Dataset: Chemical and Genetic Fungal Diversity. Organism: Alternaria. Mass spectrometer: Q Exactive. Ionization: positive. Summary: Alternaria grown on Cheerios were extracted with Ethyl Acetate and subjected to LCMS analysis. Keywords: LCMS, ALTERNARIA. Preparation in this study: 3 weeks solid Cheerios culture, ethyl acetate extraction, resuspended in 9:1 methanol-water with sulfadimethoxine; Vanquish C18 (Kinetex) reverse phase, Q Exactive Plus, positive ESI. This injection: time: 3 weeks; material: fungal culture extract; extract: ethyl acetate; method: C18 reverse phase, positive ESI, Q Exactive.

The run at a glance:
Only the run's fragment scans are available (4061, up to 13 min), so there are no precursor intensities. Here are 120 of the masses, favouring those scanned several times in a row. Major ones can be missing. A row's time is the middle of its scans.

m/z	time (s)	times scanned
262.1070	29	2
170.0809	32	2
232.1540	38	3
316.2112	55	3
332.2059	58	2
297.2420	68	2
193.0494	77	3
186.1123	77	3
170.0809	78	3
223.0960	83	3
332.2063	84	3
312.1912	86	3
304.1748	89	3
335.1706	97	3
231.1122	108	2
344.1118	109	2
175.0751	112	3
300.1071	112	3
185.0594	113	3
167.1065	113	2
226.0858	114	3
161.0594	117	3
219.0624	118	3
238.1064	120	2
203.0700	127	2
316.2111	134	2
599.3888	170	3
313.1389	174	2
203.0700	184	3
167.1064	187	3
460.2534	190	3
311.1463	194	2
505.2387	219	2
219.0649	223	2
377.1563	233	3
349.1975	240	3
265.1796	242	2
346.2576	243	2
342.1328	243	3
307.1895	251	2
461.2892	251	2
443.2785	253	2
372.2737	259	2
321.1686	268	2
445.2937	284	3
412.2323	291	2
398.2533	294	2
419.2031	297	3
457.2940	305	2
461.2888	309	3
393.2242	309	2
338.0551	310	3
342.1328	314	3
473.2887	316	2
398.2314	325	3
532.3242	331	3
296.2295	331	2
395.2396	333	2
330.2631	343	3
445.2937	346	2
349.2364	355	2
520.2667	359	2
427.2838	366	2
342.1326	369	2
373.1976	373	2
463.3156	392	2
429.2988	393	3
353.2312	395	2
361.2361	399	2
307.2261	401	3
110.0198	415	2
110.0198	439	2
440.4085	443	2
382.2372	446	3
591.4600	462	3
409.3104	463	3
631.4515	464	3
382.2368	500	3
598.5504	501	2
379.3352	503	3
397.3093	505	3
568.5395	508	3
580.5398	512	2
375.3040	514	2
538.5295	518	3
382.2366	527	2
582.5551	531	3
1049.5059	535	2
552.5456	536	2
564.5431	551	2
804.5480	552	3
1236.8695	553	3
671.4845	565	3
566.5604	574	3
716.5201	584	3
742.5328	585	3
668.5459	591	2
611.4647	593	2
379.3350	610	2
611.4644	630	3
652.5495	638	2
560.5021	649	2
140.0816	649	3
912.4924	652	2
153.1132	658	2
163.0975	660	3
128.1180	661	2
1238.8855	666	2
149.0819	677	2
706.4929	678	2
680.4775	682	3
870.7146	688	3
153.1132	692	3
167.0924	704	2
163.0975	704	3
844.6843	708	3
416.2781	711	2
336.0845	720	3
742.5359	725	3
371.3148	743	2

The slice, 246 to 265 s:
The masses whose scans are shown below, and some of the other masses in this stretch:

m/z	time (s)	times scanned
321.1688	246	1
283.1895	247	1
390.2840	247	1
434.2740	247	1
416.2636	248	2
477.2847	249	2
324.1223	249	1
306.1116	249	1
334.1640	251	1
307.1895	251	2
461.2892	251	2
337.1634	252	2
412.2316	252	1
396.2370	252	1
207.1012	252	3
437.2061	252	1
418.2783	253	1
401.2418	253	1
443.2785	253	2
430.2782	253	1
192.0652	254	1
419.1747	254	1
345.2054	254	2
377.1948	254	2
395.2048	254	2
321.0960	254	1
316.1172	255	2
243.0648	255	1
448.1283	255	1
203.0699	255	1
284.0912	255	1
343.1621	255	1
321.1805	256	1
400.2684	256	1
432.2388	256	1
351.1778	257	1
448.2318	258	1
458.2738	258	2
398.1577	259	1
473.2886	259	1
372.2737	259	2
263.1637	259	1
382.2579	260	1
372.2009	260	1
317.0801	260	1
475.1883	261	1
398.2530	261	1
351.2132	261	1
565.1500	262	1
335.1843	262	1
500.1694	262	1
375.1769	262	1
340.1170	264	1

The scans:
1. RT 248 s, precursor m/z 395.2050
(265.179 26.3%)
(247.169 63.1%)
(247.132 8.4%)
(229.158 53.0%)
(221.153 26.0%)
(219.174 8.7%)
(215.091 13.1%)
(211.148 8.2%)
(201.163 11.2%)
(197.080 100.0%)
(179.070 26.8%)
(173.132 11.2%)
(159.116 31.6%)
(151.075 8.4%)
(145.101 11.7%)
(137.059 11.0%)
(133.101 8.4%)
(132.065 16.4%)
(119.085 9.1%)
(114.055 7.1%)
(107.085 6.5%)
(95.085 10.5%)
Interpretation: Ion formula probably C21H31O7+. A better scan would help confirm this. (p = 0.57).
Fragment ions: m/z 95.085 C7H11+; m/z 107.085 C8H11+; m/z 119.085 C9H11+; m/z 133.101 C10H13+; m/z 137.059 C8H9O2+; m/z 145.101 C11H13+; m/z 151.075 C9H11O2+; m/z 159.116 C12H15+; m/z 173.132 C13H17+; m/z 179.070 C10H11O3+; m/z 197.080 C10H13O4+; m/z 201.163 C15H21+; m/z 211.148 C16H19+; m/z 215.091 C10H15O5+; m/z 219.174 C15H23O+; m/z 221.153 C14H21O2+; m/z 229.158 C16H21O+; m/z 247.132 C15H19O3+; m/z 247.169 C16H23O2+; m/z 265.179 C16H25O3+
Chance of each structure for C21H30O7 [M+H]+: Emerone C, Cc1oc(=O)c2c(c1C)OC1(C)C(C2)C(C)C(C)(O)OC1C(O)C(=O)C(C)C 0.21; none of these 0.79

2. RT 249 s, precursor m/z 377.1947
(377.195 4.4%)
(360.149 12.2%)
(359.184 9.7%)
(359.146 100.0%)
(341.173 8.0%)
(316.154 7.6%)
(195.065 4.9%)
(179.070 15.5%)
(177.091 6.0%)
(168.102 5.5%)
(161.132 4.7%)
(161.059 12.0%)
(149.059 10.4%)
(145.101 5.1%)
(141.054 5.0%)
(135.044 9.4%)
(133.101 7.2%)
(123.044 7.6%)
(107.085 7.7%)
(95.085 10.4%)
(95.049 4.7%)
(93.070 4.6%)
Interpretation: Ion formula probably C21H29O6+. Some main peaks are unassigned, so the spectrum may be mixed.

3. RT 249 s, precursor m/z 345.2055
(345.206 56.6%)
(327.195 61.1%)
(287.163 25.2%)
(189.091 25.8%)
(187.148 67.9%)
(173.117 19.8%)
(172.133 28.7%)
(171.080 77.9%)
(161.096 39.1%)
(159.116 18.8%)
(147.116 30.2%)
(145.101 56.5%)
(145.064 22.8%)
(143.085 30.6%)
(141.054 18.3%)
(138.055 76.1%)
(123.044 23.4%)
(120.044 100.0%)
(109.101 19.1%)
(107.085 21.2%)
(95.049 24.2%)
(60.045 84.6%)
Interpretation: The ion is C21H29O4+. (p = 0.98).
Fragment ions: m/z 95.049 C6H7O+; m/z 107.085 C8H11+; m/z 109.101 C8H13+; m/z 123.044 C7H7O2+; m/z 141.054 C7H9O3+; m/z 143.085 C11H11+; m/z 145.064 C10H9O+; m/z 145.101 C11H13+; m/z 147.116 C11H15+; m/z 159.116 C12H15+; m/z 161.096 C11H13O+; m/z 171.080 C12H11O+; m/z 173.117 C9H17O3+; m/z 187.148 C14H19+; m/z 189.091 C12H13O2+; m/z 287.163 C18H23O3+; m/z 327.195 C21H27O3+; m/z 345.206 C21H29O4+ precursor

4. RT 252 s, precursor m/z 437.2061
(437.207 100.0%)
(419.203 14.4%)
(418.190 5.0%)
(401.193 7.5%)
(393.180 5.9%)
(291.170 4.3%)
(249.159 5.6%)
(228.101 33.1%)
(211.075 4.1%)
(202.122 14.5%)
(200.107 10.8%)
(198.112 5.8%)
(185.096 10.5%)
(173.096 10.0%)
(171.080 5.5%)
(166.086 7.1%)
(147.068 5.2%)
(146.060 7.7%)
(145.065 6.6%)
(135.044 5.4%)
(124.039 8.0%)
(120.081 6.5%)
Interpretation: Ion formula probably C25H29N2O5+. (p = 0.57).
Fragment ions: m/z 120.081 C8H10N+; m/z 124.039 C6H6NO2+; m/z 135.044 C8H7O2+; m/z 145.065 C10H9O+; m/z 146.060 C9H8NO+; m/z 147.068 C9H9NO+•; m/z 166.086 C9H12NO2+; m/z 171.080 C12H11O+; m/z 173.096 C12H13O+; m/z 185.096 C13H13O+; m/z 198.112 C10H16NO3+; m/z 200.107 C13H14NO+; m/z 202.122 C13H16NO+; m/z 211.075 C14H11O2+; m/z 228.101 C14H14NO2+; m/z 249.159 C14H21N2O2+; m/z 291.170 C16H23N2O3+; m/z 393.180 C23H25N2O4+; m/z 437.207 C25H29N2O5+ precursor

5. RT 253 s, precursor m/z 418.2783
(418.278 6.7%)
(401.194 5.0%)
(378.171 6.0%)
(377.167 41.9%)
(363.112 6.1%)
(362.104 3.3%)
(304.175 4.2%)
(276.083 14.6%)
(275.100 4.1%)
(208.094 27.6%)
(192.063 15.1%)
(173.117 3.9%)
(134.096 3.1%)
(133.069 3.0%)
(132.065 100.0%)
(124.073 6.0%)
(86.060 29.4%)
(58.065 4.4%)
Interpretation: C21H40NO7+; most likely C21H39NO7 as [M+H]+. No structure assigned. A better scan would help confirm this. (p = 0.82).
Fragment ions: m/z 58.065 C3H8N+; m/z 86.060 C4H8NO+; m/z 132.065 C5H10NO3+; m/z 304.175 C14H26NO6+; m/z 418.278 C21H40NO7+ precursor

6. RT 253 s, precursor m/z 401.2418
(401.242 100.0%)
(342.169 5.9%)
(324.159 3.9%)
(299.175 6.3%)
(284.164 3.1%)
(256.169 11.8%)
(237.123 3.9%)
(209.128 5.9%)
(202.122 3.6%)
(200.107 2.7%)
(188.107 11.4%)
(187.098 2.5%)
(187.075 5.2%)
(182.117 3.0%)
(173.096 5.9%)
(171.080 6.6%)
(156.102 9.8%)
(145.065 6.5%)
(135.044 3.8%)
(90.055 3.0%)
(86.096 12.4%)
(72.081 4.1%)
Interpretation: Precursor loses C3H9N to 342.169. Formula candidates: C23H33N2O4+ 0.77. The first would be C23H32N2O4 as [M+H]+. Under C23H33N2O4+: assigned product ions: 342.169 C20H24NO4+, 324.159 C20H22NO3+, 299.175 C18H23N2O2+, 284.164 C18H22NO2+, 256.169 C17H22NO+, 237.123 C12H17N2O3+, 209.128 C11H17N2O2+, 202.122 C13H16NO+, 200.107 C13H14NO+, 188.107 C12H14NO+, 187.075 C12H11O2+, 182.117 C10H16NO2+, 173.096 C12H13O+, 171.080 C12H11O+, 156.102 C8H14NO2+, 145.065 C10H9O+, 135.044 C8H7O2+, 90.055 C3H8NO2+, 86.096 C5H12N+, 72.081 C4H10N+. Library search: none.

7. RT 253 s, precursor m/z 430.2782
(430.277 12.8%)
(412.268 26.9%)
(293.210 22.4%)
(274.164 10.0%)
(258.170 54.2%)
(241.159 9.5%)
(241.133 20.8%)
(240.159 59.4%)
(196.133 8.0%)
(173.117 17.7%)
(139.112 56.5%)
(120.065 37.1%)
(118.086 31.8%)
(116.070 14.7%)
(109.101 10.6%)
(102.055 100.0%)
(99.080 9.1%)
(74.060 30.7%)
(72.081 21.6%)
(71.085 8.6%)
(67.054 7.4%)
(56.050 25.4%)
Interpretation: Ion formula probably C22H40NO7+. A better scan would help confirm this. (p = 0.54).
Fragment ions: m/z 67.054 C5H7+; m/z 71.085 C5H11+; m/z 99.080 C6H11O+; m/z 109.101 C8H13+; m/z 139.112 C9H15O+; m/z 173.117 C9H17O3+; m/z 196.133 C11H18NO2+; m/z 240.159 C13H22NO3+; m/z 258.170 C13H24NO4+; m/z 274.164 C13H24NO5+; m/z 293.210 C18H29O3+; m/z 412.268 C22H38NO6+; m/z 430.277 C22H40NO7+ precursor

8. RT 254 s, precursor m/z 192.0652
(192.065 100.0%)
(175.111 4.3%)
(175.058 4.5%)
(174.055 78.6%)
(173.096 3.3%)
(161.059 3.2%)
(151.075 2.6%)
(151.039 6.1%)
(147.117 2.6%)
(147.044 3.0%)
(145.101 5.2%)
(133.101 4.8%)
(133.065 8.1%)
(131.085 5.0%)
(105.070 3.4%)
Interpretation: C10H10NO3+; most likely C10H9NO3 as [M+H]+. No structure assigned. (p = 0.74).
Fragment ions: m/z 105.070 C8H9+; m/z 133.065 C9H9O+; m/z 151.039 C8H7O3+; m/z 174.055 C10H8NO2+; m/z 192.065 C10H10NO3+ precursor

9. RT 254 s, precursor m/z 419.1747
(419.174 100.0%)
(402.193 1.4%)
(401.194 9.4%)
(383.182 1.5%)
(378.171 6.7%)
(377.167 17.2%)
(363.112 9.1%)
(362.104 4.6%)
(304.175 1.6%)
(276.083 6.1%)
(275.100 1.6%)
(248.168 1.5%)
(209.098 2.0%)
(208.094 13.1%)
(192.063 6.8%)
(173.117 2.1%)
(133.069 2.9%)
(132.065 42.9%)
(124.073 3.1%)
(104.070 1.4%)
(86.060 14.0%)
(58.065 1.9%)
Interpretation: Precursor loses C4H8 to 363.112. Small ions: 132.065 C5H10NO3+, 86.060 C4H8NO+. No confident formula. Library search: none.

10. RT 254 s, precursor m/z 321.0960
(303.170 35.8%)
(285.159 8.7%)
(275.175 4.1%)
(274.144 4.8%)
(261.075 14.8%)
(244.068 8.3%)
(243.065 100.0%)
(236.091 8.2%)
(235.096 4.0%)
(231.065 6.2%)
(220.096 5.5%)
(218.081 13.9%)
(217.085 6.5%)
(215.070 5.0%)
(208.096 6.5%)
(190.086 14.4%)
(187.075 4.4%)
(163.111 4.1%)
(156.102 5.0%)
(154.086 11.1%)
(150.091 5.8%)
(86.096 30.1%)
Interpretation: Precursor loses C2H4O2 to 261.075. Small ions: 154.086 C8H12NO2+, 150.091 C9H12NO+, 86.096 C5H12N+. Possible markers: 86.096 (leucine or isoleucine immonium). No confident formula. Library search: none.

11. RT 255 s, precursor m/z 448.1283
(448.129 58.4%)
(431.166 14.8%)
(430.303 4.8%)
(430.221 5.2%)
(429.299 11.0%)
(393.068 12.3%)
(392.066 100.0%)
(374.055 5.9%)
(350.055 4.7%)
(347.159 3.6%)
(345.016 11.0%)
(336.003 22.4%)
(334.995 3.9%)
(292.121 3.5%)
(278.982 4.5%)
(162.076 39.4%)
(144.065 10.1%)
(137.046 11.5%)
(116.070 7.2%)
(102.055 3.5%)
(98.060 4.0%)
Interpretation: Precursor loses C4H8 to 392.066. Small ions: 162.076 C6H12NO4+, 144.065 C6H10NO3+, 137.046 C5H5N4O+, 116.070 C5H10NO2+. Formula candidates: C18H28NO8P2+ 0.16. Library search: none.

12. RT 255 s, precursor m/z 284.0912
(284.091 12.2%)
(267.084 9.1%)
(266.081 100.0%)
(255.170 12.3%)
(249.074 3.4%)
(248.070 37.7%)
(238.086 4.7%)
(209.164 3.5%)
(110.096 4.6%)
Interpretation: C16H14NO4+; most likely C16H13NO4 as [M+H]+. No structure assigned. (p = 0.86).
Fragment ions: m/z 238.086 C15H12NO2+; m/z 248.070 C16H10NO2+; m/z 266.081 C16H12NO3+; m/z 284.091 C16H14NO4+ precursor

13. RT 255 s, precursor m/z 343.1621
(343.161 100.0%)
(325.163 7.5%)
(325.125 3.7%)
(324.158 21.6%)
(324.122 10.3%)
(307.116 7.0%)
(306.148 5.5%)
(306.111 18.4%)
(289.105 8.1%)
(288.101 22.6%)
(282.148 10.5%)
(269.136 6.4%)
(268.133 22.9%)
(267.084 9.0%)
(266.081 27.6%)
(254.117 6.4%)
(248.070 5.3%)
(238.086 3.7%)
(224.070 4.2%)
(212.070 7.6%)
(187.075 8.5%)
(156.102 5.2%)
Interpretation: The ion is C17H24N2NaO4+. A better scan would help confirm this.

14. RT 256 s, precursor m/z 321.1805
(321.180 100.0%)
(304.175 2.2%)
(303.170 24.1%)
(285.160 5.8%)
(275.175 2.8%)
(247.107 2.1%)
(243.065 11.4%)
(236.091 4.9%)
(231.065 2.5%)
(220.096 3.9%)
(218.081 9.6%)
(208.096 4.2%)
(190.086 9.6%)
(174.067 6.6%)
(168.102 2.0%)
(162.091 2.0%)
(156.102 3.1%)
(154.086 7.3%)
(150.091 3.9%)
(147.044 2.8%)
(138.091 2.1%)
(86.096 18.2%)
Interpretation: Likely metal adduct ion. (p = 0.55)

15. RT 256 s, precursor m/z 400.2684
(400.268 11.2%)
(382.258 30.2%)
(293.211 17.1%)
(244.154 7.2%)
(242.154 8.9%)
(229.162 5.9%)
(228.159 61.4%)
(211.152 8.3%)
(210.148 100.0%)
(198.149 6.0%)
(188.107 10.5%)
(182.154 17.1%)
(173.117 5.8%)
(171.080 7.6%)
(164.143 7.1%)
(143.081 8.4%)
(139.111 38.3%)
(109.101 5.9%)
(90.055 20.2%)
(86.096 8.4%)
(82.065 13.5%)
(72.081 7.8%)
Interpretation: C21H38NO6+; most likely C21H37NO6 as [M+H]+. No structure assigned. (p = 0.82).
Fragment ions: m/z 72.081 C4H10N+; m/z 82.065 C5H8N+; m/z 86.096 C5H12N+; m/z 90.055 C3H8NO2+; m/z 109.101 C8H13+; m/z 139.111 C9H15O+; m/z 164.143 C11H18N+; m/z 171.080 C12H11O+; m/z 173.117 C9H17O3+; m/z 182.154 C11H20NO+; m/z 188.107 C12H14NO+; m/z 198.149 C11H20NO2+; m/z 210.148 C12H20NO2+; m/z 228.159 C12H22NO3+; m/z 244.154 C12H22NO4+; m/z 293.211 C18H29O3+; m/z 382.258 C21H36NO5+; m/z 400.268 C21H38NO6+ precursor

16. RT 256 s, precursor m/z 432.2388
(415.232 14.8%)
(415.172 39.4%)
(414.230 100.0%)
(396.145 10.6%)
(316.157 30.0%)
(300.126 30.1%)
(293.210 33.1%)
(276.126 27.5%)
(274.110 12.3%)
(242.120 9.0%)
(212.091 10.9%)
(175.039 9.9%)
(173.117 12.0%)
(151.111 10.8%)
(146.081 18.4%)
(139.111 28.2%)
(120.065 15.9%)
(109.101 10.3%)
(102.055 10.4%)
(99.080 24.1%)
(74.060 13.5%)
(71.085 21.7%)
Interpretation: C21H38NO6S+; most likely C21H37NO6S as [M+H]+. No structure assigned. (p = 0.71).
Fragment ions: m/z 71.085 C5H11+; m/z 74.060 C3H8NO+; m/z 99.080 C6H11O+; m/z 102.055 C4H8NO2+; m/z 109.101 C8H13+; m/z 120.065 C4H10NO3+; m/z 139.111 C9H15O+; m/z 146.081 C6H12NO3+; m/z 151.111 C10H15O+; m/z 173.117 C9H17O3+; m/z 175.039 C10H7O3+; m/z 212.091 C10H14NO4+; m/z 242.120 C12H20NO2S+; m/z 274.110 C12H20NO4S+; m/z 276.126 C12H22NO4S+; m/z 293.210 C18H29O3+; m/z 300.126 C14H22NO4S+; m/z 316.157 C15H26NO4S+; m/z 414.230 C21H36NO5S+

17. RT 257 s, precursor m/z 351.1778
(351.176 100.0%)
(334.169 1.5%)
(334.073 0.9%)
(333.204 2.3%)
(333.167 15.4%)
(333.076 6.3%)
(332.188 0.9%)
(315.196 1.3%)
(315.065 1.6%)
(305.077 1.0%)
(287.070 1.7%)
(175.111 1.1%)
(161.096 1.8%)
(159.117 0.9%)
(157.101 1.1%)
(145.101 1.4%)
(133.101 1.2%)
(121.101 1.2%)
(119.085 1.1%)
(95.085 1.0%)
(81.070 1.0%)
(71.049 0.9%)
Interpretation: Ion formula probably C17H28NaO6+. A better scan would help confirm this. (p = 0.81).
Fragment ions: m/z 71.049 C4H7O+; m/z 81.070 C6H9+; m/z 95.085 C7H11+; m/z 119.085 C9H11+; m/z 133.101 C10H13+; m/z 145.101 C11H13+; m/z 157.101 C12H13+; m/z 159.117 C12H15+; m/z 161.096 C11H13O+; m/z 175.111 C12H15O+; m/z 333.167 C17H26NaO5+; m/z 351.176 C17H28NaO6+ precursor

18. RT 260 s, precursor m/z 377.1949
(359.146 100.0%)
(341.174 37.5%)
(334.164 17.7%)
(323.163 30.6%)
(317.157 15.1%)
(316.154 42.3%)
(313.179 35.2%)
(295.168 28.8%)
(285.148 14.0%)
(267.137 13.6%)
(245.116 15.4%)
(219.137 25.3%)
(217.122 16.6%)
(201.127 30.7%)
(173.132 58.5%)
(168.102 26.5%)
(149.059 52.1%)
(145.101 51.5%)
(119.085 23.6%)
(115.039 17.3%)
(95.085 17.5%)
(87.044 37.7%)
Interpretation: C21H29O6+; most likely C21H28O6 as [M+H]+. No structure assigned. (p = 0.89).
Fragment ions: m/z 87.044 C4H7O2+; m/z 95.085 C7H11+; m/z 115.039 C5H7O3+; m/z 119.085 C9H11+; m/z 145.101 C11H13+; m/z 149.059 C9H9O2+; m/z 173.132 C13H17+; m/z 201.127 C14H17O+; m/z 217.122 C14H17O2+; m/z 219.137 C14H19O2+; m/z 245.116 C15H17O3+; m/z 267.137 C18H19O2+; m/z 285.148 C18H21O3+; m/z 295.168 C20H23O2+; m/z 313.179 C20H25O3+; m/z 323.163 C21H23O3+; m/z 341.174 C21H25O4+

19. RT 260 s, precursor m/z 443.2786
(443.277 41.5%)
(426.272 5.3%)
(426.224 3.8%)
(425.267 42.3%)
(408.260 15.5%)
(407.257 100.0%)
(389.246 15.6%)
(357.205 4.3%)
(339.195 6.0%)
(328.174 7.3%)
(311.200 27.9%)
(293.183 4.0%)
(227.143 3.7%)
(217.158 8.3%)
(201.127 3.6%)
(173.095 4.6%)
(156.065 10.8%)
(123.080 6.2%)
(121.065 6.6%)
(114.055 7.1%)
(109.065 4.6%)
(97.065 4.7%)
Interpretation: The ion is C27H39O5+. (p = 1.00).
Fragment ions: m/z 97.065 C6H9O+; m/z 109.065 C7H9O+; m/z 121.065 C8H9O+; m/z 123.080 C8H11O+; m/z 173.095 C12H13O+; m/z 217.158 C15H21O+; m/z 311.200 C21H27O2+; m/z 339.195 C22H27O3+; m/z 357.205 C22H29O4+; m/z 389.246 C27H33O2+; m/z 407.257 C27H35O3+; m/z 425.267 C27H37O4+; m/z 443.277 C27H39O5+ precursor

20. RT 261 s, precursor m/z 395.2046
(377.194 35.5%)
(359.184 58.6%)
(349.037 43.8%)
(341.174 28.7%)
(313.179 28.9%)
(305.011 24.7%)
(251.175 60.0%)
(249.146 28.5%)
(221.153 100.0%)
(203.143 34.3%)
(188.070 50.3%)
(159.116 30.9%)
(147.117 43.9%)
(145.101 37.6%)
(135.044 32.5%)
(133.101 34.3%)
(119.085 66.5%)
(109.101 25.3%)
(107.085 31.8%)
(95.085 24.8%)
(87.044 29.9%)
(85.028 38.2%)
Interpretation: Precursor loses H2O to 377.194, 2 H2O to 359.184, 3 H2O to 341.174, C6H10O4 to 249.146. Small ions: 159.116 C12H15+, 147.117 C11H15+, 145.101 C11H13+, 133.101 C10H13+, 119.085 C9H11+, 109.101 C8H13+, 107.085 C8H11+, 95.085 C7H11+, 87.044 C4H7O2+, 85.028 C4H5O2+. No confident formula. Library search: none.

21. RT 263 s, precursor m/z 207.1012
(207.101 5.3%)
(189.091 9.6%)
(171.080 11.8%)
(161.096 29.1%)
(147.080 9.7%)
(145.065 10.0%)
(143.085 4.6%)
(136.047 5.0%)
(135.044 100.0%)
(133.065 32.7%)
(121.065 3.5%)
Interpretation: The ion is C12H15O3+. (p = 1.00).
Fragment ions: m/z 133.065 C9H9O+; m/z 135.044 C8H7O2+; m/z 143.085 C11H11+; m/z 145.065 C10H9O+; m/z 147.080 C10H11O+; m/z 161.096 C11H13O+; m/z 171.080 C12H11O+; m/z 189.091 C12H13O2+; m/z 207.101 C12H15O3+ precursor
Chance of each structure for C12H16O4 [M+H-H2O]+: 1-(1,3-Dihydro-4-hydroxy-1-isobenzofuran, CC(O)C(O)CC1OCc2c(O)cccc21 0.10; none of these 0.90

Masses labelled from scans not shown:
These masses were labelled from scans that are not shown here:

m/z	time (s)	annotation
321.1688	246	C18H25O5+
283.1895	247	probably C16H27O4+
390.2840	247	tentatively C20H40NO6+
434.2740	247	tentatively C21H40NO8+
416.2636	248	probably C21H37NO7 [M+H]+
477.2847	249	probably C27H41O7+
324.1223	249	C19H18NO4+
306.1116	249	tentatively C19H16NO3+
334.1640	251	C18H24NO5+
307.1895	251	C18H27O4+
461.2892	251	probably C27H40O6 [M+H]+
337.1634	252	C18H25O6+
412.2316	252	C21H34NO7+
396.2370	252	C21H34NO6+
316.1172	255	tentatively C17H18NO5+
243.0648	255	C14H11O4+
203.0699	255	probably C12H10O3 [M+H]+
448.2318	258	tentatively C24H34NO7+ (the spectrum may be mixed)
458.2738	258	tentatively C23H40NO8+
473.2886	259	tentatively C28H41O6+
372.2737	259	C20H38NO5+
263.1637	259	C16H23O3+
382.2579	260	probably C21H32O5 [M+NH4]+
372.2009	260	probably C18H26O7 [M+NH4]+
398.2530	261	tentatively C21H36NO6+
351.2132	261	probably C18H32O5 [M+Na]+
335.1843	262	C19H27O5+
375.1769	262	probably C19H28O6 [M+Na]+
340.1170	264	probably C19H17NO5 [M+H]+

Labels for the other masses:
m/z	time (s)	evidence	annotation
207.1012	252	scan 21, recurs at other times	C12H15O3+ (perhaps background, or a peak's tail)
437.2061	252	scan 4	tentatively C25H29N2O5+
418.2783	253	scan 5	probably C21H39NO7 [M+H]+
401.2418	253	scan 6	unassigned
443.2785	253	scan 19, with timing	probably [M+H-H2O]+ of the molecule that gives 461.2892 (C27H40O6)
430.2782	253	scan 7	tentatively C22H40NO7+
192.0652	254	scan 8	probably C10H9NO3 [M+H]+
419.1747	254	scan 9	unassigned
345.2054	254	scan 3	C21H29O4+
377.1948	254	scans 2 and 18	probably C21H28O6 [M+H]+
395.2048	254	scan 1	tentatively C21H31O7+
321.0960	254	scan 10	unassigned
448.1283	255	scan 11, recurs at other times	unassigned (perhaps background, or a peak's tail)
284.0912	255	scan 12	probably C16H13NO4 [M+H]+
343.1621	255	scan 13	probably C17H24N2NaO4+
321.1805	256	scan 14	probably a metal adduct ion
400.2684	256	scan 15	probably C21H37NO6 [M+H]+
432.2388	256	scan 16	probably C21H37NO6S [M+H]+
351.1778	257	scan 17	tentatively C17H28NaO6+
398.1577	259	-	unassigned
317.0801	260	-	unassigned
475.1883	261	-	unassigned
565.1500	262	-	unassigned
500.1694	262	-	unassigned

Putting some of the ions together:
- At 251 s, 2 masses probably come from one molecule, C27H40O6: 461.2892 [M+H]+ and 443.2785 [M+H-H2O]+.